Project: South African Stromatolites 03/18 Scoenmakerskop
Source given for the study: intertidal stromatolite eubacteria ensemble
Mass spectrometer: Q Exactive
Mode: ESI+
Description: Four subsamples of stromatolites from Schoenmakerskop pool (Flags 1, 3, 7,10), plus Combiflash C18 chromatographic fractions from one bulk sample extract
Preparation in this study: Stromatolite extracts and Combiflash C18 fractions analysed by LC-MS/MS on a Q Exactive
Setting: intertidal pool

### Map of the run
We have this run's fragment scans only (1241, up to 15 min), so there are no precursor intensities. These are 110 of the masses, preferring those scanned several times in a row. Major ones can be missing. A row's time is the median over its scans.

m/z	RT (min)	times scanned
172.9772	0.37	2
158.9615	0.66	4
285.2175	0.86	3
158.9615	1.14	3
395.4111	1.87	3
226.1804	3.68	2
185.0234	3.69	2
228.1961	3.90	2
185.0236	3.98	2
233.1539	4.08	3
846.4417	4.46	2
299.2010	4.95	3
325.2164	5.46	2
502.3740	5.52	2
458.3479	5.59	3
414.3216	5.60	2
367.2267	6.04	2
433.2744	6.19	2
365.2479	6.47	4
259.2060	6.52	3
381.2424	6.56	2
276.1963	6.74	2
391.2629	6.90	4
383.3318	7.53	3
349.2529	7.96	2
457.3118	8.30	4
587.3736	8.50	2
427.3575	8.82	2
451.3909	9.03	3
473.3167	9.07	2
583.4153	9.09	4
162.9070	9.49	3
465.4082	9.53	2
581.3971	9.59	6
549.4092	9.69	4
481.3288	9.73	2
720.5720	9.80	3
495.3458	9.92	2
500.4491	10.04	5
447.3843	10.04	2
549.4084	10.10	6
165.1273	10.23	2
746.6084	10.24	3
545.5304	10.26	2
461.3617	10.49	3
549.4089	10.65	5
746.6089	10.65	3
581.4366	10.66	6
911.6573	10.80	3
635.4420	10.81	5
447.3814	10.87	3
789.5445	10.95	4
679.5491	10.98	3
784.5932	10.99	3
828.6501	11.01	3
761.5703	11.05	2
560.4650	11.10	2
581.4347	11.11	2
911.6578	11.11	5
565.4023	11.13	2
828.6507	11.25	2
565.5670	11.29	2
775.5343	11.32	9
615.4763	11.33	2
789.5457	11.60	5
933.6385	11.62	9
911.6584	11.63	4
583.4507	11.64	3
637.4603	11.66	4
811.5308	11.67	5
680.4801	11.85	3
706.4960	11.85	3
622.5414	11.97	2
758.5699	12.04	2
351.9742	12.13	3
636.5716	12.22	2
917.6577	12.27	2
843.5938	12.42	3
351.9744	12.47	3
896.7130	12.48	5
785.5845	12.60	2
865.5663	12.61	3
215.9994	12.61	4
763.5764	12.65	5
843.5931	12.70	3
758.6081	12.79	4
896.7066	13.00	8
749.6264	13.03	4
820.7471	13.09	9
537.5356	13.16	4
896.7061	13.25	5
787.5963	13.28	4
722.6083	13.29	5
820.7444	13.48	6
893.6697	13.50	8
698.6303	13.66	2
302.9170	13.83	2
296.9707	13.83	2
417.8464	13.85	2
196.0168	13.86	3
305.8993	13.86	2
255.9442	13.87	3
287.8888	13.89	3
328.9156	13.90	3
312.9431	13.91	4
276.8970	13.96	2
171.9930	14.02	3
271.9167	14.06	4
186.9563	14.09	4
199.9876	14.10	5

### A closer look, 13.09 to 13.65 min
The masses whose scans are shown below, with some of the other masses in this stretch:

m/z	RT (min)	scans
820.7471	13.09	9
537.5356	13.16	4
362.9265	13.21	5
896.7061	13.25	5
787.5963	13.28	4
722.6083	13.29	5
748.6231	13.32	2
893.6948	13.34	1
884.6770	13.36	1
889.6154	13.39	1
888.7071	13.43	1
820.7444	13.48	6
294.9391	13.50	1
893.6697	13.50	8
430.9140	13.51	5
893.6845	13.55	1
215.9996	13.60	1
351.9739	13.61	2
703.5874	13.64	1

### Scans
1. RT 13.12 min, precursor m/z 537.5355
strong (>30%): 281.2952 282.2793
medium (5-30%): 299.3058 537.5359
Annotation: Likely N-[2-(hexadecanoylamino)ethyl]hexadecanamide, CCCCCCCCCCCCCCCC(=O)NCCNC(=O)CCCCCCCCCCCCCCC or a close isomer (C34H68N2O2, [M+H]+).
Fragment ions:
  m/z 537.5359 C34H69N2O2+ (precursor)
  m/z 299.3058 C18H39N2O+
  m/z 282.2793 C18H36NO+
  m/z 281.2952 C18H37N2+

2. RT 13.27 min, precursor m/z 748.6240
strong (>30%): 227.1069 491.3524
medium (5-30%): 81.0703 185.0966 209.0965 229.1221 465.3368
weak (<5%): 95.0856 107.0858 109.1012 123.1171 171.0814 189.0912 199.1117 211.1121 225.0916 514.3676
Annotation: Formula candidates: C49H82NO4+ 0.74. If C49H82NO4+: assigned product ions: 491.3524 C33H47O3+, 465.3368 C31H45O3+, 229.1221 C15H17O2+, 227.1069 C15H15O2+, 209.0965 C15H13O+, 185.0966 C13H13O+, 171.0814 C12H11O+, 109.1012 C8H13+, 95.0856 C7H11+, 81.0703 C6H9+.

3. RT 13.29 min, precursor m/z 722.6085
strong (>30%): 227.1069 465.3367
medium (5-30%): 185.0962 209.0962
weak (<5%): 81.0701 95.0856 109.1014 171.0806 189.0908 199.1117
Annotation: Formula candidates: C47H80NO4+ 0.87. If right, neutral C47H76O4, [M+NH4]+. If C47H80NO4+: assigned product ions: 465.3367 C31H45O3+, 227.1069 C15H15O2+, 209.0962 C15H13O+, 185.0962 C13H13O+, 171.0806 C12H11O+.

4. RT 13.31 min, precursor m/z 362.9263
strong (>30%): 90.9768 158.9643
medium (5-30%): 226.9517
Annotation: Likely salt cluster ion.

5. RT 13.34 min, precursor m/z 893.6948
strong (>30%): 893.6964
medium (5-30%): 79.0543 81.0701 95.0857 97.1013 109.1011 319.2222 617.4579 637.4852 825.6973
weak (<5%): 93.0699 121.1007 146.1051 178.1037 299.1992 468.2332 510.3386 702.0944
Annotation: Fragments with one fitting formula: 121.1007 C9H13+, 109.1011 C8H13+, 97.1013 C7H13+, 95.0857 C7H11+, 93.0699 C7H9+, 81.0701 C6H9+, 79.0543 C6H7+.

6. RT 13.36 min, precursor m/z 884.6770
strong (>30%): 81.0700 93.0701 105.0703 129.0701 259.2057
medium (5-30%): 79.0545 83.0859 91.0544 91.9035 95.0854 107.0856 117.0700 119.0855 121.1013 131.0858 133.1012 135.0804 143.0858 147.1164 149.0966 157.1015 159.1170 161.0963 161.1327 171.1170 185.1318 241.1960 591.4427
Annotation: C57H90NO6+; most likely C57H86O6 as [M+NH4]+. No structure assigned.
Fragment ions:
  m/z 591.4427 C39H59O4+
  m/z 259.2057 C18H27O+
  m/z 241.1960 C18H25+
  m/z 185.1318 C14H17+
  m/z 171.1170 C13H15+
  m/z 161.1327 C12H17+
  m/z 161.0963 C11H13O+
  m/z 159.1170 C12H15+
  m/z 157.1015 C12H13+
  m/z 149.0966 C10H13O+
  m/z 147.1164 C11H15+
  m/z 143.0858 C11H11+
  m/z 135.0804 C9H11O+
  m/z 133.1012 C10H13+
  m/z 131.0858 C10H11+
  m/z 129.0701 C10H9+
  m/z 121.1013 C9H13+
  m/z 119.0855 C9H11+
  m/z 117.0700 C9H9+
  m/z 107.0856 C8H11+
  m/z 105.0703 C8H9+
  m/z 95.0854 C7H11+
  m/z 93.0701 C7H9+
  m/z 91.0544 C7H7+
  m/z 83.0859 C6H11+
  m/z 81.0700 C6H9+
  m/z 79.0545 C6H7+

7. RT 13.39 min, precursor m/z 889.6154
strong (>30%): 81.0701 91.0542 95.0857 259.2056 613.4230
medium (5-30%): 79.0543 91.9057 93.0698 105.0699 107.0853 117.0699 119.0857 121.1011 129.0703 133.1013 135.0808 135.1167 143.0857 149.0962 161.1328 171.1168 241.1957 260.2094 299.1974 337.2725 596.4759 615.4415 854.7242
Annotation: Fragments with one fitting formula: 171.1168 C13H15+, 161.1328 C12H17+, 149.0962 C10H13O+, 143.0857 C11H11+, 135.1167 C10H15+, 135.0808 C9H11O+, 133.1013 C10H13+, 129.0703 C10H9+, 121.1011 C9H13+, 119.0857 C9H11+, 117.0699 C9H9+, 107.0853 C8H11+, 105.0699 C8H9+, 95.0857 C7H11+, 93.0698 C7H9+, 91.0542 C7H7+, 81.0701 C6H9+, 79.0543 C6H7+. Possible markers: 91.0542 (benzyl or tropylium).

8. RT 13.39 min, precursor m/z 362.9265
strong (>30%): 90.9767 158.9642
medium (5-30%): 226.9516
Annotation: Likely salt cluster ion.

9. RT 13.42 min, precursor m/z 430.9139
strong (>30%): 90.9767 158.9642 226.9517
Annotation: Likely salt cluster ion.

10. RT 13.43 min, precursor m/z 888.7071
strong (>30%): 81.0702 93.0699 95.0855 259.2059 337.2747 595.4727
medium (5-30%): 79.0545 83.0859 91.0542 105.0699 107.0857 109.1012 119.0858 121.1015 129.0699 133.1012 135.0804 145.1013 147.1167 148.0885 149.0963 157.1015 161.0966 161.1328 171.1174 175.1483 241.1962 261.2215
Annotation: C57H94NO6+; most likely C57H90O6 as [M+NH4]+. No structure assigned. Class: Glycerolipids.
Fragment ions:
  m/z 595.4727 C39H63O4+
  m/z 337.2747 C21H37O3+
  m/z 261.2215 C18H29O+
  m/z 259.2059 C18H27O+
  m/z 241.1962 C18H25+
  m/z 175.1483 C13H19+
  m/z 171.1174 C13H15+
  m/z 161.1328 C12H17+
  m/z 161.0966 C11H13O+
  m/z 157.1015 C12H13+
  m/z 149.0963 C10H13O+
  m/z 148.0885 C10H12O+•
  m/z 147.1167 C11H15+
  m/z 145.1013 C11H13+
  m/z 135.0804 C9H11O+
  m/z 133.1012 C10H13+
  m/z 129.0699 C10H9+
  m/z 121.1015 C9H13+
  m/z 119.0858 C9H11+
  m/z 109.1012 C8H13+
  m/z 107.0857 C8H11+
  m/z 105.0699 C8H9+
  m/z 95.0855 C7H11+
  m/z 93.0699 C7H9+
  m/z 91.0542 C7H7+
  m/z 83.0859 C6H11+
  m/z 81.0702 C6H9+
  m/z 79.0545 C6H7+

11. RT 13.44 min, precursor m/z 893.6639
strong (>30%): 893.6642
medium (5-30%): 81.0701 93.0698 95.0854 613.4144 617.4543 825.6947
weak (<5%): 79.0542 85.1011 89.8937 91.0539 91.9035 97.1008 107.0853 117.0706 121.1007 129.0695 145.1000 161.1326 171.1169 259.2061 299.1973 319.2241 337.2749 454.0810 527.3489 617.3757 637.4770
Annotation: Tentative composition C57H90NaO6+.
Fragment ions:
  m/z 893.6642 C57H90NaO6+ (precursor)
  m/z 527.3489 C34H48NaO3+
  m/z 337.2749 C21H37O3+
  m/z 319.2241 C18H32NaO3+
  m/z 299.1973 C18H28NaO2+
  m/z 259.2061 C18H27O+
  m/z 171.1169 C13H15+
  m/z 161.1326 C12H17+
  m/z 129.0695 C10H9+
  m/z 121.1007 C9H13+
  m/z 117.0706 C9H9+
  m/z 107.0853 C8H11+
  m/z 97.1008 C7H13+
  m/z 95.0854 C7H11+
  m/z 93.0698 C7H9+
  m/z 91.0539 C7H7+
  m/z 85.1011 C6H13+
  m/z 81.0701 C6H9+
  m/z 79.0542 C6H7+

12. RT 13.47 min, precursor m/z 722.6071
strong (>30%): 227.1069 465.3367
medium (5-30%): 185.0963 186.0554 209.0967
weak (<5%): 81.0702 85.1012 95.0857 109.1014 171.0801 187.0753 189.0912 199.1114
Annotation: Formula candidates: C47H80NO4+ 0.33.

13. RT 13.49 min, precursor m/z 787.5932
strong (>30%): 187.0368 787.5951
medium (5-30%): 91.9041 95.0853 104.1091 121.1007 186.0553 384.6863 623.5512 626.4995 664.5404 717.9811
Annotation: Fragments with one fitting formula: 121.1007 C9H13+, 95.0853 C7H11+.

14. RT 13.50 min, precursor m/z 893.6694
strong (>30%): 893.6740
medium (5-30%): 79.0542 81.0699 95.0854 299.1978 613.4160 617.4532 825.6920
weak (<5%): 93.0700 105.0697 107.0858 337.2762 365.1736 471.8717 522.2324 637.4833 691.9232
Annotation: Fragments with one fitting formula: 107.0858 C8H11+, 105.0697 C8H9+, 95.0854 C7H11+, 93.0700 C7H9+, 81.0699 C6H9+, 79.0542 C6H7+.

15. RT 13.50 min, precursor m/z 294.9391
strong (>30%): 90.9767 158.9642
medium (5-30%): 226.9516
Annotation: Likely salt cluster ion.

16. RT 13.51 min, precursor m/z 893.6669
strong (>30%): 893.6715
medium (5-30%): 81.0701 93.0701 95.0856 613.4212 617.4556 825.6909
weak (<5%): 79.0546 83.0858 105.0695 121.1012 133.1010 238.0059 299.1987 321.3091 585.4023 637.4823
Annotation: Fragments with one fitting formula: 133.1010 C10H13+, 121.1012 C9H13+, 105.0695 C8H9+, 95.0856 C7H11+, 93.0701 C7H9+, 83.0858 C6H11+, 81.0701 C6H9+, 79.0546 C6H7+.

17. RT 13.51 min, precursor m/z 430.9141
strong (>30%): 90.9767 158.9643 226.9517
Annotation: Likely salt cluster ion.

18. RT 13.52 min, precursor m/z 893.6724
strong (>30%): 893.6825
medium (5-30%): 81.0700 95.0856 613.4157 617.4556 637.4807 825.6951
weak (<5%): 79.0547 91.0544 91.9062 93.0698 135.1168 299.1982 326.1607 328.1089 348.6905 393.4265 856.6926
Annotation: Fragments with one fitting formula: 135.1168 C10H15+, 95.0856 C7H11+, 93.0698 C7H9+, 91.0544 C7H7+, 81.0700 C6H9+, 79.0547 C6H7+. Possible markers: 91.0544 (benzyl or tropylium).

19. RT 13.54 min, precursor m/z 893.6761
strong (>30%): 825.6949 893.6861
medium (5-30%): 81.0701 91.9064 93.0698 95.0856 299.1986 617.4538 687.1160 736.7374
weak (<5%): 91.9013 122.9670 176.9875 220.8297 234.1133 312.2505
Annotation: Fragments with one fitting formula: 95.0856 C7H11+, 93.0698 C7H9+, 81.0701 C6H9+.

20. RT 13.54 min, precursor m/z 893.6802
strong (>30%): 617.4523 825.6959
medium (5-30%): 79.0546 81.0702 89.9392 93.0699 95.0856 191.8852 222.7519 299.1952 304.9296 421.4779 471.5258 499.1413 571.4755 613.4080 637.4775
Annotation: Fragments with one fitting formula: 95.0856 C7H11+, 93.0699 C7H9+, 81.0702 C6H9+, 79.0546 C6H7+.

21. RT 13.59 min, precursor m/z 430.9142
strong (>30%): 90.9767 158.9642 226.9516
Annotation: Likely salt cluster ion.

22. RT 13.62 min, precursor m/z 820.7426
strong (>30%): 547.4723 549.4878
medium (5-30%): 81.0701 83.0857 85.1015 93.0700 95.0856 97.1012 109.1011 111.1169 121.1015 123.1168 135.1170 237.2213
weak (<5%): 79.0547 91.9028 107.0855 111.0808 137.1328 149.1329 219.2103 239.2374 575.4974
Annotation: triacylglycerol; TG 48:2; C51H94O6; [M+NH4]+. Sum composition; the individual chains are not resolved.
Fragment ions:
  m/z 549.4878 C35H65O4+
  m/z 547.4723 C35H63O4+
  m/z 237.2213 C16H29O+
  m/z 135.1170 C10H15+
  m/z 123.1168 C9H15+
  m/z 121.1015 C9H13+
  m/z 111.1169 C8H15+
  m/z 109.1011 C8H13+
  m/z 107.0855 C8H11+
  m/z 97.1012 C7H13+
  m/z 95.0856 C7H11+
  m/z 93.0700 C7H9+
  m/z 85.1015 C6H13+
  m/z 83.0857 C6H11+
  m/z 81.0701 C6H9+

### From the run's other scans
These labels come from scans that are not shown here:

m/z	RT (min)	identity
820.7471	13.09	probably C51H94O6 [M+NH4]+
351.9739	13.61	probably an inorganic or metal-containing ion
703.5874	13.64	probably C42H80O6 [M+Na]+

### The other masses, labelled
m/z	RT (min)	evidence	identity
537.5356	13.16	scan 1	likely N-[2-(hexadecanoylamino)ethyl]hexadecanamide or an isomer, C34H68N2O2 [M+H]+, usually a lab contaminant
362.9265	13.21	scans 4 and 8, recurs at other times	probably a salt cluster ion (perhaps background, or a peak's tail)
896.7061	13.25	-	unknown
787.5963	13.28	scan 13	unknown
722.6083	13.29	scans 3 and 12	unknown
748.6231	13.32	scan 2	unknown
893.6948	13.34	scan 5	unknown
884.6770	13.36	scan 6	probably C57H86O6 [M+NH4]+
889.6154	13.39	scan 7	unknown
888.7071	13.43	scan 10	probably C57H90O6 [M+NH4]+
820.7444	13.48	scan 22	TG 48:2, C51H94O6 [M+NH4]+
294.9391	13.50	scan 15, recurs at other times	probably a salt cluster ion (perhaps background, or a peak's tail)
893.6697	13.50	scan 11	tentatively C57H90NaO6+
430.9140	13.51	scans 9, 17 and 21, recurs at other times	probably a salt cluster ion (perhaps background, or a peak's tail)
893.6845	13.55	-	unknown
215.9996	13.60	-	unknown